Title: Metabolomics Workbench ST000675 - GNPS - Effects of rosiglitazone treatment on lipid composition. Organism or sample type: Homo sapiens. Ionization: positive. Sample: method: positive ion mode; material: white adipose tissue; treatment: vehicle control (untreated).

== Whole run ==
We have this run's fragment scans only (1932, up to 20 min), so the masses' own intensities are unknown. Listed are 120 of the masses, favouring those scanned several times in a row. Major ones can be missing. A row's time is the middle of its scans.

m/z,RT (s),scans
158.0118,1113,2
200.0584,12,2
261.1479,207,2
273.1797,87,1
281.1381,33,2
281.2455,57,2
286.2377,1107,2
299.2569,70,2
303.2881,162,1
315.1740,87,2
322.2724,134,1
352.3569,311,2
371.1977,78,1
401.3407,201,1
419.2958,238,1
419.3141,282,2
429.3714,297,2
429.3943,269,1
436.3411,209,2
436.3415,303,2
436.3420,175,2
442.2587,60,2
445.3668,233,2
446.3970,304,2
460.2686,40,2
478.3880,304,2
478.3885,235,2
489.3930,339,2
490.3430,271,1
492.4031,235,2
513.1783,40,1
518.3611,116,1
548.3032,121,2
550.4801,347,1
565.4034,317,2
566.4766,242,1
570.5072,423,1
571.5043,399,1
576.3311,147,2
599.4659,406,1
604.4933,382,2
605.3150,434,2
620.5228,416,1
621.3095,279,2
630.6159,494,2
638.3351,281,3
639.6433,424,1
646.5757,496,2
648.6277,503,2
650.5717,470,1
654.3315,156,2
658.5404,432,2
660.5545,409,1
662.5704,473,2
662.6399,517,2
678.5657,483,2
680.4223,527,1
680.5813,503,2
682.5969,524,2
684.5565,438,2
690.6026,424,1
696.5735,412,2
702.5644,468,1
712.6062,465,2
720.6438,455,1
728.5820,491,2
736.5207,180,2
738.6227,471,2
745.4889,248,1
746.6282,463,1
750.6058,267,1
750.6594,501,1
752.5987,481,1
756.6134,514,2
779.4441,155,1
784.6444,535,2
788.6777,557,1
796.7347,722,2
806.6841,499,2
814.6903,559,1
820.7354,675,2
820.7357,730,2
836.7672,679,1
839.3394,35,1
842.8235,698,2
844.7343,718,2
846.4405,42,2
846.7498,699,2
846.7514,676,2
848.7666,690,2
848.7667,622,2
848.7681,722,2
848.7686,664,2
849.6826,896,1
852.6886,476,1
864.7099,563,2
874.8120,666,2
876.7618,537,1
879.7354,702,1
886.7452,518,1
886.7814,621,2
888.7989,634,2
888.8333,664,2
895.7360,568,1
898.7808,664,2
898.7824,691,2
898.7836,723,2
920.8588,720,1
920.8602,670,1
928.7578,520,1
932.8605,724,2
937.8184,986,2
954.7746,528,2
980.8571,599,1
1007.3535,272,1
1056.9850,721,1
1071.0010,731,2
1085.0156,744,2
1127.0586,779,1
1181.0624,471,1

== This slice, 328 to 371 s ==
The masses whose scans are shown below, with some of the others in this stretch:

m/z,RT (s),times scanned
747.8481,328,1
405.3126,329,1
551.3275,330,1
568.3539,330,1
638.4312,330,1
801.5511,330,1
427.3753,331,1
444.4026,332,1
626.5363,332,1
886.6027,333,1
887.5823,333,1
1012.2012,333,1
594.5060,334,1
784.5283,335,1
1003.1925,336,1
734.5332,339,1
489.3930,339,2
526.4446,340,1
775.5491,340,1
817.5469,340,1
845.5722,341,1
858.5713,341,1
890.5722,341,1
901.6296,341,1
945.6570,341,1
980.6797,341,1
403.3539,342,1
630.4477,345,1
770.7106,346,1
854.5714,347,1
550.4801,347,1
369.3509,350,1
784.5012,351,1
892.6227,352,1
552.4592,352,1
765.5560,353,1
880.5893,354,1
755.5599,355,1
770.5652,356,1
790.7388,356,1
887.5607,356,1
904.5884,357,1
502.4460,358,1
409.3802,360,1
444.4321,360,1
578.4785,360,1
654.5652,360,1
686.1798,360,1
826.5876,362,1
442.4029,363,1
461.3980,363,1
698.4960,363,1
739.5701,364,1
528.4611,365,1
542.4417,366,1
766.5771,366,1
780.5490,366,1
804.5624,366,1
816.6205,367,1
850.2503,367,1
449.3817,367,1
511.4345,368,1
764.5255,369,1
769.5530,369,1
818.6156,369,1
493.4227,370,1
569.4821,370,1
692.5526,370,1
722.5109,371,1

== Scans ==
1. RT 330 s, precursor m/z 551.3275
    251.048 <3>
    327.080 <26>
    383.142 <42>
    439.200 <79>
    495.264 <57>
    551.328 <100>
[M+H]+ of C34H47O4P; best candidate, uncertain: bis(2,4-ditert-butylphenyl) phenyl phosphate, CC(C)(C)c1ccc(OP(=O)(Oc2ccccc2)Oc2ccc(C(C)(C)C)cc2C(C)(C)C)c(C(C)(C)C)c1. (p = 0.55). Likely class: Organic phosphoric acids and derivatives.
Ranked candidates for C34H47O4P [M+H]+:
- 55% bis(2,4-ditert-butylphenyl) phenyl phosphate, CC(C)(C)c1ccc(OP(=O)(Oc2ccccc2)Oc2ccc(C(C)(C)C)cc2C(C)(C)C)c(C(C)(C)C)c1
- 45% none of these
Peak formulas, by exact mass:
- m/z 551.328 C34H48O4P+ (precursor)
- m/z 495.264 C30H40O4P+ loss of C4H8
- m/z 439.200 C26H32O4P+
- m/z 383.142 C22H24O4P+
- m/z 327.080 C18H16O4P+

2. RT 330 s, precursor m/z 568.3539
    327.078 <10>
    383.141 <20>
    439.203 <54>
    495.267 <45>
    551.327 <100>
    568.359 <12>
Comes out with scan 1, and the two masses fit one molecule, C34H47O4P, as [M+H]+ there and [M+NH4]+ here. So this ion is probably C34H51NO4P+.
Ranked candidates for C34H47O4P [M+NH4]+:
- 22% bis(2,4-ditert-butylphenyl) phenyl phosphate, CC(C)(C)c1ccc(OP(=O)(Oc2ccccc2)Oc2ccc(C(C)(C)C)cc2C(C)(C)C)c(C(C)(C)C)c1
- 12% CC(C)(C)c1ccc(OP(=O)(Oc2ccc(C(C)(C)C)cc2)Oc2ccc(C(C)(C)C)cc2C(C)(C)C)cc1 (in silico)
- 66% none of these
Peak formulas, by exact mass:
- m/z 568.359 C34H51NO4P+ (precursor)
- m/z 551.327 C34H48O4P+ loss of NH3
- m/z 495.267 C30H40O4P+ loss of C4H11N
- m/z 439.203 C26H32O4P+
- m/z 383.141 C22H24O4P+
- m/z 327.078 C18H16O4P+

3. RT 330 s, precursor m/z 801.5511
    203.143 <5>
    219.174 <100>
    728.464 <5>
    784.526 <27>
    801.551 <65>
[M+NH4]+ of C48H69N3O6; best candidate, uncertain: Irganox 3114, CC(C)(C)c1cc(Cn2c(=O)n(Cc3cc(C(C)(C)C)c(O)c(C(C)(C)C)c3)c(=O)n(Cc3cc(C(C)(C)C)c(O)c(C(C)(C)C)c3)c2=O)cc(C(C)(C)C)c1O. (p = 0.66). Likely class: Benzene and substituted derivatives.
Ranked candidates for C48H69N3O6 [M+NH4]+:
- 66% Irganox 3114, CC(C)(C)c1cc(Cn2c(=O)n(Cc3cc(C(C)(C)C)c(O)c(C(C)(C)C)c3)c(=O)n(Cc3cc(C(C)(C)C)c(O)c(C(C)(C)C)c3)c2=O)cc(C(C)(C)C)c1O
- 34% none of these
Peak formulas, by exact mass:
- m/z 801.551 C48H73N4O6+ (precursor)
- m/z 784.526 C48H70N3O6+ loss of NH3
- m/z 728.464 C44H62N3O6+ loss of C4H11N
- m/z 219.174 C15H23O+
- m/z 203.143 C14H19O+

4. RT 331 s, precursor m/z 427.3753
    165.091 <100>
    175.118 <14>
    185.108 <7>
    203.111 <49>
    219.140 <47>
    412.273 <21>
Composition C26H51O4+; not identified further. A better scan would help confirm this.

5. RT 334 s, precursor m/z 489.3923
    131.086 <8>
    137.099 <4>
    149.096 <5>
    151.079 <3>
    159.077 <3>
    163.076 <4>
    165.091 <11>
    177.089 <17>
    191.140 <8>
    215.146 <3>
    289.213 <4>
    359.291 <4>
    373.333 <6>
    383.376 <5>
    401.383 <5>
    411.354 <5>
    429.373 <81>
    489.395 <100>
Precursor loses C2H4O2 to 429.373. Small ions: 131.086 C10H11+.

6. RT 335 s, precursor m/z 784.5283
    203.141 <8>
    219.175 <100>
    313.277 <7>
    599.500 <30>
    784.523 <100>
Comes out with scan 3, and together they fit one molecule, C48H69N3O6, as [M+NH4]+ there and [M+H]+ here. So this ion is probably C48H70N3O6+.
Peak formulas, by exact mass:
- m/z 784.523 C48H70N3O6+ (precursor)
- m/z 219.175 C15H23O+

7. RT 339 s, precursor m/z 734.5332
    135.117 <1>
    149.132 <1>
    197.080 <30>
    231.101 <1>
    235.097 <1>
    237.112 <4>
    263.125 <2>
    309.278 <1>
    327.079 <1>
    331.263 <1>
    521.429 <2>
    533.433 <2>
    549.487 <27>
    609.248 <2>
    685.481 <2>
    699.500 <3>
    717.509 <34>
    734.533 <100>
Ion formula probably C46H72NO6+. (p = 0.53).
Peak formulas, by exact mass:
- m/z 734.533 C46H72NO6+ (precursor)
- m/z 717.509 C46H69O6+ loss of NH3
- m/z 699.500 C46H67O5+ loss of H2O + NH3
- m/z 685.481 C45H65O5+
- m/z 549.487 C35H65O4+
- m/z 533.433 C37H57O2+
- m/z 237.112 C13H17O4+
- m/z 231.101 C14H15O3+
- m/z 197.080 C10H13O4+
- m/z 149.132 C11H17+

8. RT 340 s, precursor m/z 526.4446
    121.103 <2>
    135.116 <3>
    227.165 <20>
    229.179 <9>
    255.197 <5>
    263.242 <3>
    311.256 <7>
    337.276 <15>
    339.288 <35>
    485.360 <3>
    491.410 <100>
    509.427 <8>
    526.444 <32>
Fragments are those of a diacylglycerol. Mass fits DG 28:2, C31H56O5, as [M+NH4]+.
Peak formulas, by exact mass:
- m/z 526.444 C31H60NO5+ (precursor)
- m/z 491.410 C31H55O4+ loss of H2O + NH3
- m/z 339.288 C21H39O3+
- m/z 337.276 C21H37O3+
- m/z 311.256 C19H35O3+
- m/z 255.197 C15H27O3+
- m/z 229.179 C13H25O3+
- m/z 227.165 C13H23O3+

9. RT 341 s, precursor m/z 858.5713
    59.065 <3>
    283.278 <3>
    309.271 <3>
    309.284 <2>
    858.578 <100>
Ion formula probably C50H76N5O7+. Another ion of the same compound would help confirm this.

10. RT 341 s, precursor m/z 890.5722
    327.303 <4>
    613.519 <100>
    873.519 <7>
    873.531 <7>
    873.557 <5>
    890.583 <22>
phosphatidylinositol; PI 37:4; C46H81O13P; [M+NH4]+.
Peak formulas, by exact mass:
- m/z 890.583 C46H85NO13P+ (precursor)
- m/z 613.519 C40H69O4+
- m/z 327.303 C24H39+

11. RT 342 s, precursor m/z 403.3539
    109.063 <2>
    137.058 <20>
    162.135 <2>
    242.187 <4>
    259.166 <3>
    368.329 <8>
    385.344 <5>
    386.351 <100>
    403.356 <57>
Ion formula probably C27H47O2+. A better scan would help confirm this.

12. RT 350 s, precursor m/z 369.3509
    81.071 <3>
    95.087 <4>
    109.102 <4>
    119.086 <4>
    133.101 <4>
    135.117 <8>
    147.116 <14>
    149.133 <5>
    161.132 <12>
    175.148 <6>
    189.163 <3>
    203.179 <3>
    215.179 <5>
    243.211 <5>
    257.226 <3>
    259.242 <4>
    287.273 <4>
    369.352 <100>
Composition C27H45+; not identified further. (p = 1.00). Likely class: Steroids and steroid derivatives.
Peak formulas, by exact mass:
- m/z 369.352 C27H45+ (precursor)
- m/z 287.273 C21H35+ loss of C6H10
- m/z 259.242 C19H31+
- m/z 257.226 C19H29+
- m/z 243.211 C18H27+
- m/z 215.179 C16H23+
- m/z 203.179 C15H23+
- m/z 189.163 C14H21+
- m/z 175.148 C13H19+
- m/z 161.132 C12H17+
- m/z 149.133 C11H17+
- m/z 147.116 C11H15+
- m/z 135.117 C10H15+
- m/z 133.101 C10H13+
- m/z 119.086 C9H11+
- m/z 109.102 C8H13+
- m/z 95.087 C7H11+

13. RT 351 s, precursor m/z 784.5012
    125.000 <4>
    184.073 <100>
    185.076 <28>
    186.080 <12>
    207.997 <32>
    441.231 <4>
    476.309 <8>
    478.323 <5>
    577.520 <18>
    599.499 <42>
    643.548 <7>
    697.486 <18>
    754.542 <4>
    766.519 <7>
Ion formula probably C40H76NNaO10P+. (p = 0.67). Likely class: Glycerophospholipids.
Peak formulas, by exact mass:
- m/z 643.548 C38H75O7+
- m/z 476.309 C22H48NNaO6P+
- m/z 207.997 C3H8NNaO6P+

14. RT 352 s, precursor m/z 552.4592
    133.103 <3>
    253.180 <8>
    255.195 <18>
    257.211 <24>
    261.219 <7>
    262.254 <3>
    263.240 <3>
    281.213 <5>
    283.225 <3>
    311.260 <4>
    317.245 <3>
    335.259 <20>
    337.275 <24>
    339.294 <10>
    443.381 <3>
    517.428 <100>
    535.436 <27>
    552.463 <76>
[M+NH4]+ of DG 30:3, C33H58O5 (rule-based lipid annotation).
Peak formulas, by exact mass:
- m/z 552.463 C33H62NO5+ (precursor)
- m/z 535.436 C33H59O5+ loss of NH3
- m/z 517.428 C33H57O4+ loss of H2O + NH3
- m/z 337.275 C21H37O3+
- m/z 335.259 C21H35O3+
- m/z 257.211 C15H29O3+
- m/z 255.195 C15H27O3+
- m/z 253.180 C15H25O3+

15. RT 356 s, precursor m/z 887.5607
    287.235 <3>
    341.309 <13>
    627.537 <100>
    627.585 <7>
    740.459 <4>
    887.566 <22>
Tentatively the lipid PI 38:4 (C47H83O13P, [M+H]+). (p = 0.63).
Peak formulas, by exact mass:
- m/z 887.566 C47H84O13P+ (precursor)
- m/z 627.537 C41H71O4+

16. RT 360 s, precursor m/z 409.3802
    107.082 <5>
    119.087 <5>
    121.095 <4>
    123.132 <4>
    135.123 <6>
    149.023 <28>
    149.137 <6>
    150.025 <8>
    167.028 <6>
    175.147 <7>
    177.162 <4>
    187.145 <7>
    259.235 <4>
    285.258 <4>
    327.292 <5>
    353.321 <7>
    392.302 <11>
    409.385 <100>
Ion formula probably C30H49+. The call may need more than this one scan.

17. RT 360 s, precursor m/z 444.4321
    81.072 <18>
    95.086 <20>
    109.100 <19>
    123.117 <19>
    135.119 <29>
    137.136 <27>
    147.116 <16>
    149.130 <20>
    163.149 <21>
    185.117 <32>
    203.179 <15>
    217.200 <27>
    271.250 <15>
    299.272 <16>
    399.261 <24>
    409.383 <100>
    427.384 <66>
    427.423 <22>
Small ions: 163.149 C12H19+, 147.116 C11H15+, 123.117 C9H15+, 95.086 C7H11+.

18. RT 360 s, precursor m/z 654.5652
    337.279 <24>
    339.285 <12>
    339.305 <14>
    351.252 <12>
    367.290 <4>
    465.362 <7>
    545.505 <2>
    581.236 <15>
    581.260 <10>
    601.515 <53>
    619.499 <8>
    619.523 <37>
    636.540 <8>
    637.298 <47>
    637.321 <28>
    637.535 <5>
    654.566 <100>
Ion formula probably C39H76NO6+.

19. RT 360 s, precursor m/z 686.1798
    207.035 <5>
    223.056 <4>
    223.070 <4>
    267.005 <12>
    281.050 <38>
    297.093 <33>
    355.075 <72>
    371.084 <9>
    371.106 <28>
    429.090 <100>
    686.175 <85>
Reads as siloxane background ion. (p = 0.95)

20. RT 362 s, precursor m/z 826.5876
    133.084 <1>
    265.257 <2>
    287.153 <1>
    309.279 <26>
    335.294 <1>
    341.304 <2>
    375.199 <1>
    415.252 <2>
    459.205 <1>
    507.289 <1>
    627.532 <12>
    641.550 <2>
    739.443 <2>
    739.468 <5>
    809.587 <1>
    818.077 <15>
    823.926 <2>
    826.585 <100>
Ion formula probably C42H84NO14+. The call may need more than this one scan. (p = 0.56).
Ranked candidates for C42H80O14 [M+NH4]+:
- 10% CCCCCC=CCC=CCCCCCCCC(=O)OCCOCCOCCOCCOCCOCCOCCOCCOCCOCCOCCOCCO (in silico)
- 90% none of these
Peak formulas, by exact mass:
- m/z 826.585 C42H84NO14+ (precursor)
- m/z 627.532 C41H71O4+
- m/z 459.205 C18H35O13+
- m/z 415.252 C18H39O10+
- m/z 375.199 C18H31O8+
- m/z 341.304 C21H41O3+
- m/z 335.294 C22H39O2+
- m/z 309.279 C20H37O2+

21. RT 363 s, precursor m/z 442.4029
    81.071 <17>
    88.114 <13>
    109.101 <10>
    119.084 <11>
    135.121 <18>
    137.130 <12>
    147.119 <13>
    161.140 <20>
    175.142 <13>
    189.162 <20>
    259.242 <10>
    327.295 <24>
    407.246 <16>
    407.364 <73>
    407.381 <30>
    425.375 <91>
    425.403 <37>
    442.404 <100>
Ion formula probably C30H52NO+.

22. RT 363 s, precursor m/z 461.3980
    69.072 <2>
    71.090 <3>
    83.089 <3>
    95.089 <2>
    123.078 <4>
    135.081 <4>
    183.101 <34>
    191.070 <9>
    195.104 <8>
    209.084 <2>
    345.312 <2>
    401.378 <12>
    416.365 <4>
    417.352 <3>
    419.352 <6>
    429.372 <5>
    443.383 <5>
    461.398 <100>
Ion formula probably C30H53O3+. (p = 0.68).
Peak formulas, by exact mass:
- m/z 461.398 C30H53O3+ (precursor)
- m/z 429.372 C29H49O2+ loss of CH4O
- m/z 419.352 C27H47O3+ loss of C3H6
- m/z 416.365 C28H48O2+•
- m/z 401.378 C28H49O+ loss of C2H4O2
- m/z 183.101 C10H15O3+
- m/z 135.081 C9H11O+

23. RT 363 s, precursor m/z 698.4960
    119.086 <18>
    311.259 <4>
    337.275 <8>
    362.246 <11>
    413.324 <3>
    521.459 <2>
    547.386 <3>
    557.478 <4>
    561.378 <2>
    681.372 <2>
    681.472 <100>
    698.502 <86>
Candidate ion formulas, none certain: C42H68NO7+ 0.63. If C42H68NO7+: fragments: 681.472 C42H65O7+, 337.275 C21H37O3+, 311.259 C19H35O3+, 119.086 C9H11+. Precursor loses NH3 to 681.472.

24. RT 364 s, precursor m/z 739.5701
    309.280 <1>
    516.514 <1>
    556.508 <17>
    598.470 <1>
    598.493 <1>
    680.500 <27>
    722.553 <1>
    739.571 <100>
Likely formula C40H81N2O6P ([M+Na]+, ion C40H81N2NaO6P+). (p = 0.88). Likely class: Sphingolipids.
Peak formulas, by exact mass:
- m/z 739.571 C40H81N2NaO6P+ (precursor)
- m/z 680.500 C37H72NNaO6P+ loss of C3H9N
- m/z 309.280 C20H37O2+

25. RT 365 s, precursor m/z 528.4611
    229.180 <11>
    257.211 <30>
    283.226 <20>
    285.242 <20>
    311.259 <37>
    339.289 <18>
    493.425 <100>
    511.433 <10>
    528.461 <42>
Lipid: DG 28:1 (C31H58O5, [M+NH4]+). Only the total of carbons and double bonds is known.
Peak formulas, by exact mass:
- m/z 528.461 C31H62NO5+ (precursor)
- m/z 511.433 C31H59O5+ loss of NH3
- m/z 493.425 C31H57O4+ loss of H2O + NH3
- m/z 339.289 C21H39O3+
- m/z 311.259 C19H35O3+
- m/z 285.242 C17H33O3+
- m/z 283.226 C17H31O3+
- m/z 257.211 C15H29O3+
- m/z 229.180 C13H25O3+

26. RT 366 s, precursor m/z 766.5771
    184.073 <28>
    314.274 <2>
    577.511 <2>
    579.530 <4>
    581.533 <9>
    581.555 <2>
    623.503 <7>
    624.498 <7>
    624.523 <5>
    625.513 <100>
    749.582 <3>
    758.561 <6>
Ion formula probably C44H81NO7P+. (p = 0.62).
Peak formulas, by exact mass:
- m/z 624.498 C33H71NO7P+
- m/z 581.533 C40H69O2+
- m/z 184.073 C5H15NO4P+

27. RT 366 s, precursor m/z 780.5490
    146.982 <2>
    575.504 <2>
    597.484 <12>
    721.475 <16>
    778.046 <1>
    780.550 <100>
Likely formula C42H80NO8P ([M+Na]+, ion C42H80NNaO8P+). (p = 0.80). Likely class: Glycerophospholipids.
Peak formulas, by exact mass:
- m/z 780.550 C42H80NNaO8P+ (precursor)
- m/z 721.475 C39H71NaO8P+ loss of C3H9N
- m/z 146.982 C2H5NaO4P+

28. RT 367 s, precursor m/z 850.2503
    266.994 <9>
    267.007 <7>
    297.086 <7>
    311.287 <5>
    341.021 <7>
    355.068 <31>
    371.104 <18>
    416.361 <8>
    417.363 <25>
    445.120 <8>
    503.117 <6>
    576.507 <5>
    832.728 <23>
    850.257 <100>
Reads as siloxane background ion. A better scan would help confirm this. (p = 0.93)

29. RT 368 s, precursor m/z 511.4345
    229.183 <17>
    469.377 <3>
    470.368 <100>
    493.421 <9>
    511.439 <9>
Comes out with scan 25, and the two masses fit one molecule, C31H58O5, as [M+NH4]+ there and [M+H]+ here. So this ion is probably C31H59O5+.

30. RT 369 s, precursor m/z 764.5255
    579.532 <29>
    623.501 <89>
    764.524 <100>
Composition C43H75NO8P+; not identified further.

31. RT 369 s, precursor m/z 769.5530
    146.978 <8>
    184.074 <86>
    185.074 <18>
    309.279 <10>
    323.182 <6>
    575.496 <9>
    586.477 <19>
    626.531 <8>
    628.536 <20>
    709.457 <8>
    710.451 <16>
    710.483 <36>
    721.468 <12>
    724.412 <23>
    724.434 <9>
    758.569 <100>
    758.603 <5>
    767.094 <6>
Precursor loses C3H9N to 710.483, C2H8NO4P to 628.536.

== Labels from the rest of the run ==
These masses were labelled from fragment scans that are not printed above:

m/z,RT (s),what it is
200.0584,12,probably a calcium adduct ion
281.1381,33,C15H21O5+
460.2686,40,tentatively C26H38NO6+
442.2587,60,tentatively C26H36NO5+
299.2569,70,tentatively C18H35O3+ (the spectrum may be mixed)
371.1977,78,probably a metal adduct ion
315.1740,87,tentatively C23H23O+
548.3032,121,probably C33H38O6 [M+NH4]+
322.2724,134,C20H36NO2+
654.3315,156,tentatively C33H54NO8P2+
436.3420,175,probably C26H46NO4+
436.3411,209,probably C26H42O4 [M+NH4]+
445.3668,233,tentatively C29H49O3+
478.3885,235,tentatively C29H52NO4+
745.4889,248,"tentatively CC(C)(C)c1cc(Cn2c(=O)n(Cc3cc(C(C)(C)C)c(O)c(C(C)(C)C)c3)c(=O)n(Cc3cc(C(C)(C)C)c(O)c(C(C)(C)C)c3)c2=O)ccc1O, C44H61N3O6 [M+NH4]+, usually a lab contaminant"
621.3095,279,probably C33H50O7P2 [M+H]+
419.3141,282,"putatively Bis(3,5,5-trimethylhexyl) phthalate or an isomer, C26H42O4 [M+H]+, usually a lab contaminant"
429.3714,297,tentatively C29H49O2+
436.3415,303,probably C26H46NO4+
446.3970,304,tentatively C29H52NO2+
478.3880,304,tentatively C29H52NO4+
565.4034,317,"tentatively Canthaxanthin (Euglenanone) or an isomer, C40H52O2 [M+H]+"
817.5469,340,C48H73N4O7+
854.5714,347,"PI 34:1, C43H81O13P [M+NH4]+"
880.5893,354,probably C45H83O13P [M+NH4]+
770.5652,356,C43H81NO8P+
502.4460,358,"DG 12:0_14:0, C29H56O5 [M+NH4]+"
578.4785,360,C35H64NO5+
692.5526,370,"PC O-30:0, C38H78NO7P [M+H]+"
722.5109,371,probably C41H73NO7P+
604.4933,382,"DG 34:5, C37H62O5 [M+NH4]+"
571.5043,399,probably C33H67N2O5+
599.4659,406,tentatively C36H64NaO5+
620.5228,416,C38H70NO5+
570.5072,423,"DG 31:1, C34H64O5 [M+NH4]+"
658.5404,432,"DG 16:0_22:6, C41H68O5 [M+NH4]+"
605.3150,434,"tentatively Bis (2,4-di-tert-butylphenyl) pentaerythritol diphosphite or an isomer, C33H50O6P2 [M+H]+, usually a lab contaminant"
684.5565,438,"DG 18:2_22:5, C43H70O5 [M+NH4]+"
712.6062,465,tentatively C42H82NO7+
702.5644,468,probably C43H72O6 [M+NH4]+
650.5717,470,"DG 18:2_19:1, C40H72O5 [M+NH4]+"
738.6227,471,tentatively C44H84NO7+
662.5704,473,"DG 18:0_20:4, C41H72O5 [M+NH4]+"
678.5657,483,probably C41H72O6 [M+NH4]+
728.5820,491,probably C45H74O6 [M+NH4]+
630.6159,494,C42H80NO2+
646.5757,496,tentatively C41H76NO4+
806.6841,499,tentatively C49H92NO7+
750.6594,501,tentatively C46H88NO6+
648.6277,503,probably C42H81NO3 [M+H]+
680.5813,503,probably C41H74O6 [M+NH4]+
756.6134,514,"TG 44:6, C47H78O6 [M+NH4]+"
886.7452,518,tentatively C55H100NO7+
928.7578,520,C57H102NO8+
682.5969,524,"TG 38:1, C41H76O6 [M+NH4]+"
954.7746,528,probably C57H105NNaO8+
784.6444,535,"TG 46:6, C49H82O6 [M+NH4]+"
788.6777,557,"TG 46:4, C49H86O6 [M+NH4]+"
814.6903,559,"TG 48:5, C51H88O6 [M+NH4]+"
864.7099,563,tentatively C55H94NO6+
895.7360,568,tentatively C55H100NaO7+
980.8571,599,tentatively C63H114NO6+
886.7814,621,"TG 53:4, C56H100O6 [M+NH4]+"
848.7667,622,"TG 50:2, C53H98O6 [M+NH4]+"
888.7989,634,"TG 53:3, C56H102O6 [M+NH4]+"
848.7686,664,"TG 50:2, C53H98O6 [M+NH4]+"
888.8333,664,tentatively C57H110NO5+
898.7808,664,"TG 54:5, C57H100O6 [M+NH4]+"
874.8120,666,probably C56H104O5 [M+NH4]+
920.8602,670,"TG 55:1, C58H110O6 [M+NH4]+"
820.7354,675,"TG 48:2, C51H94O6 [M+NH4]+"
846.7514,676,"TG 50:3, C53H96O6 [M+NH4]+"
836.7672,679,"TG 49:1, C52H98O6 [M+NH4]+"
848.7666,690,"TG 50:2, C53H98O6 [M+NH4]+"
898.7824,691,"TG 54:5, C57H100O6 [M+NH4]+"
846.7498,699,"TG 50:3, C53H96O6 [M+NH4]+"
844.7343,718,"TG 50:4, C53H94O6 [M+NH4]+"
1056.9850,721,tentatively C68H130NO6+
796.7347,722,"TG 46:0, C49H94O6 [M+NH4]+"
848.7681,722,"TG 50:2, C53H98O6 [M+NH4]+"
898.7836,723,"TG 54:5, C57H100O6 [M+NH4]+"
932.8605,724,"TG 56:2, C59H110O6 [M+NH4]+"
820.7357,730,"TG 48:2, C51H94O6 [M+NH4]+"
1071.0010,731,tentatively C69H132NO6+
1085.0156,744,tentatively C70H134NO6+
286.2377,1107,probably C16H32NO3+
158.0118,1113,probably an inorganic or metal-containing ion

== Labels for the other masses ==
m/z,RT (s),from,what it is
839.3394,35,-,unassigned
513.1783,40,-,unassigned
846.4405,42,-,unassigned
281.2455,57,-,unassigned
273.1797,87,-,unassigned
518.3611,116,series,"probably an ethoxylated polymer, in a series with steps of C2H4O"
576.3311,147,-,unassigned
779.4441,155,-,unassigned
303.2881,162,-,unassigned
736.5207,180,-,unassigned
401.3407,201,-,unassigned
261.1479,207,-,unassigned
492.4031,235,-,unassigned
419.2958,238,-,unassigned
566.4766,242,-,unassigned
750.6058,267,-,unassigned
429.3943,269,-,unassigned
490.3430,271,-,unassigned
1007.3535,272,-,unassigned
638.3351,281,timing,probably [M+NH4]+ of the molecule that gives 621.3095 (C33H50O7P2)
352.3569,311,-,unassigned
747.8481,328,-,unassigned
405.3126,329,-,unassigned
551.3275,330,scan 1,"tentatively bis(2,4-ditert-butylphenyl) phenyl phosphate, C34H47O4P [M+H]+, usually a lab contaminant"
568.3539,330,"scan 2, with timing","probably [M+NH4]+ of the molecule that gives 551.3275 (tentatively bis(2,4-ditert-butylphenyl) phenyl phosphate), usually a lab contaminant"
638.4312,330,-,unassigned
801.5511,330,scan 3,"tentatively Irganox 3114, C48H69N3O6 [M+NH4]+, usually a lab contaminant"
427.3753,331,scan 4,probably C26H51O4+
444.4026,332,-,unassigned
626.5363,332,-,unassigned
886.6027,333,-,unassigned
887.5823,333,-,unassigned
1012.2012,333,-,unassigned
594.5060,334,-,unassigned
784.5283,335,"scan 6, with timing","probably [M+H]+ of the molecule that gives 801.5511 (tentatively Irganox 3114), usually a lab contaminant"
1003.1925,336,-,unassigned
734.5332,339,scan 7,tentatively C46H72NO6+
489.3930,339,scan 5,unassigned
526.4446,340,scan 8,"DG 28:2, C31H56O5 [M+NH4]+"
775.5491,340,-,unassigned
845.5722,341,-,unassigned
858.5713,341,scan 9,tentatively C50H76N5O7+
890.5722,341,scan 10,"PI 37:4, C46H81O13P [M+NH4]+"
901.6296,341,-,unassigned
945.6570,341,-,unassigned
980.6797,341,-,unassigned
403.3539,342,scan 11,tentatively C27H47O2+
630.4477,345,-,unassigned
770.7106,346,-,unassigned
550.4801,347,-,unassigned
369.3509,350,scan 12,C27H45+
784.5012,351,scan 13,tentatively C40H76NNaO10P+
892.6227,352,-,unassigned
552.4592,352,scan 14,"DG 30:3, C33H58O5 [M+NH4]+"
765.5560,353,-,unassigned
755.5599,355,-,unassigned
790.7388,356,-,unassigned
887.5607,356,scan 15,"tentatively PI 38:4, C47H83O13P [M+H]+"
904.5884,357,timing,probably [M+NH4]+ of the molecule that gives 887.5607 (tentatively PI 38:4)
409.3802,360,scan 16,tentatively C30H49+
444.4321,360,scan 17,unassigned
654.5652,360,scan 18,tentatively C39H76NO6+
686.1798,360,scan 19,probably a siloxane background ion
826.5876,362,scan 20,tentatively C42H84NO14+
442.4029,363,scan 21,tentatively C30H52NO+
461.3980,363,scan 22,tentatively C30H53O3+
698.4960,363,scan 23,unassigned
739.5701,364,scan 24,probably C40H81N2O6P [M+Na]+
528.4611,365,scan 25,"DG 28:1, C31H58O5 [M+NH4]+"
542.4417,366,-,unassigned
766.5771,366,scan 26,tentatively C44H81NO7P+
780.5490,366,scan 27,probably C42H80NO8P [M+Na]+
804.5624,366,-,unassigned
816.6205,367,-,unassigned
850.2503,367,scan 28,probably a siloxane background ion
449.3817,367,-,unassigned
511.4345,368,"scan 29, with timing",probably [M+H]+ of the molecule that gives 528.4611 (DG 28:1)
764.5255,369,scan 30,probably C43H75NO8P+
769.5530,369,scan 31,unassigned
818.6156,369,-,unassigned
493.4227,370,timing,probably [M+H-H2O]+ of the molecule that gives 528.4611 (DG 28:1)
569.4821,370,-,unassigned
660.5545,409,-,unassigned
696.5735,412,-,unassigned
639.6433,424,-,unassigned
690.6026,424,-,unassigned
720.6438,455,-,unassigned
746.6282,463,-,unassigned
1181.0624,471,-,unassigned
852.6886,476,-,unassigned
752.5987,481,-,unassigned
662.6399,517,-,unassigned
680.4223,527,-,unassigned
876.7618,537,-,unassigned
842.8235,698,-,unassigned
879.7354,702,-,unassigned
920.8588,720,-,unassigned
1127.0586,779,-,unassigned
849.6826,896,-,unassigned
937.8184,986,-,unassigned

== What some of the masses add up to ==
- At 279 s, 2 masses probably come from one molecule, C33H50O7P2: 621.3095 [M+H]+ and 638.3351 [M+NH4]+.
- At 330 s, 2 masses probably come from one molecule, tentatively bis(2,4-ditert-butylphenyl) phenyl phosphate (C34H47O4P), usually a lab contaminant: 551.3275 [M+H]+ and 568.3539 [M+NH4]+.
- At 330 s, 2 masses probably come from one molecule, tentatively Irganox 3114 (C48H69N3O6), usually a lab contaminant: 801.5511 [M+NH4]+ and 784.5283 [M+H]+.
- At 356 s, 2 masses probably come from one molecule, tentatively PI 38:4 (C47H83O13P): 887.5607 [M+H]+ and 904.5884 [M+NH4]+.
- At 365 s, 3 masses probably come from one molecule, DG 28:1 (C31H58O5): 528.4611 [M+NH4]+, 511.4345 [M+H]+ and 493.4227 [M+H-H2O]+.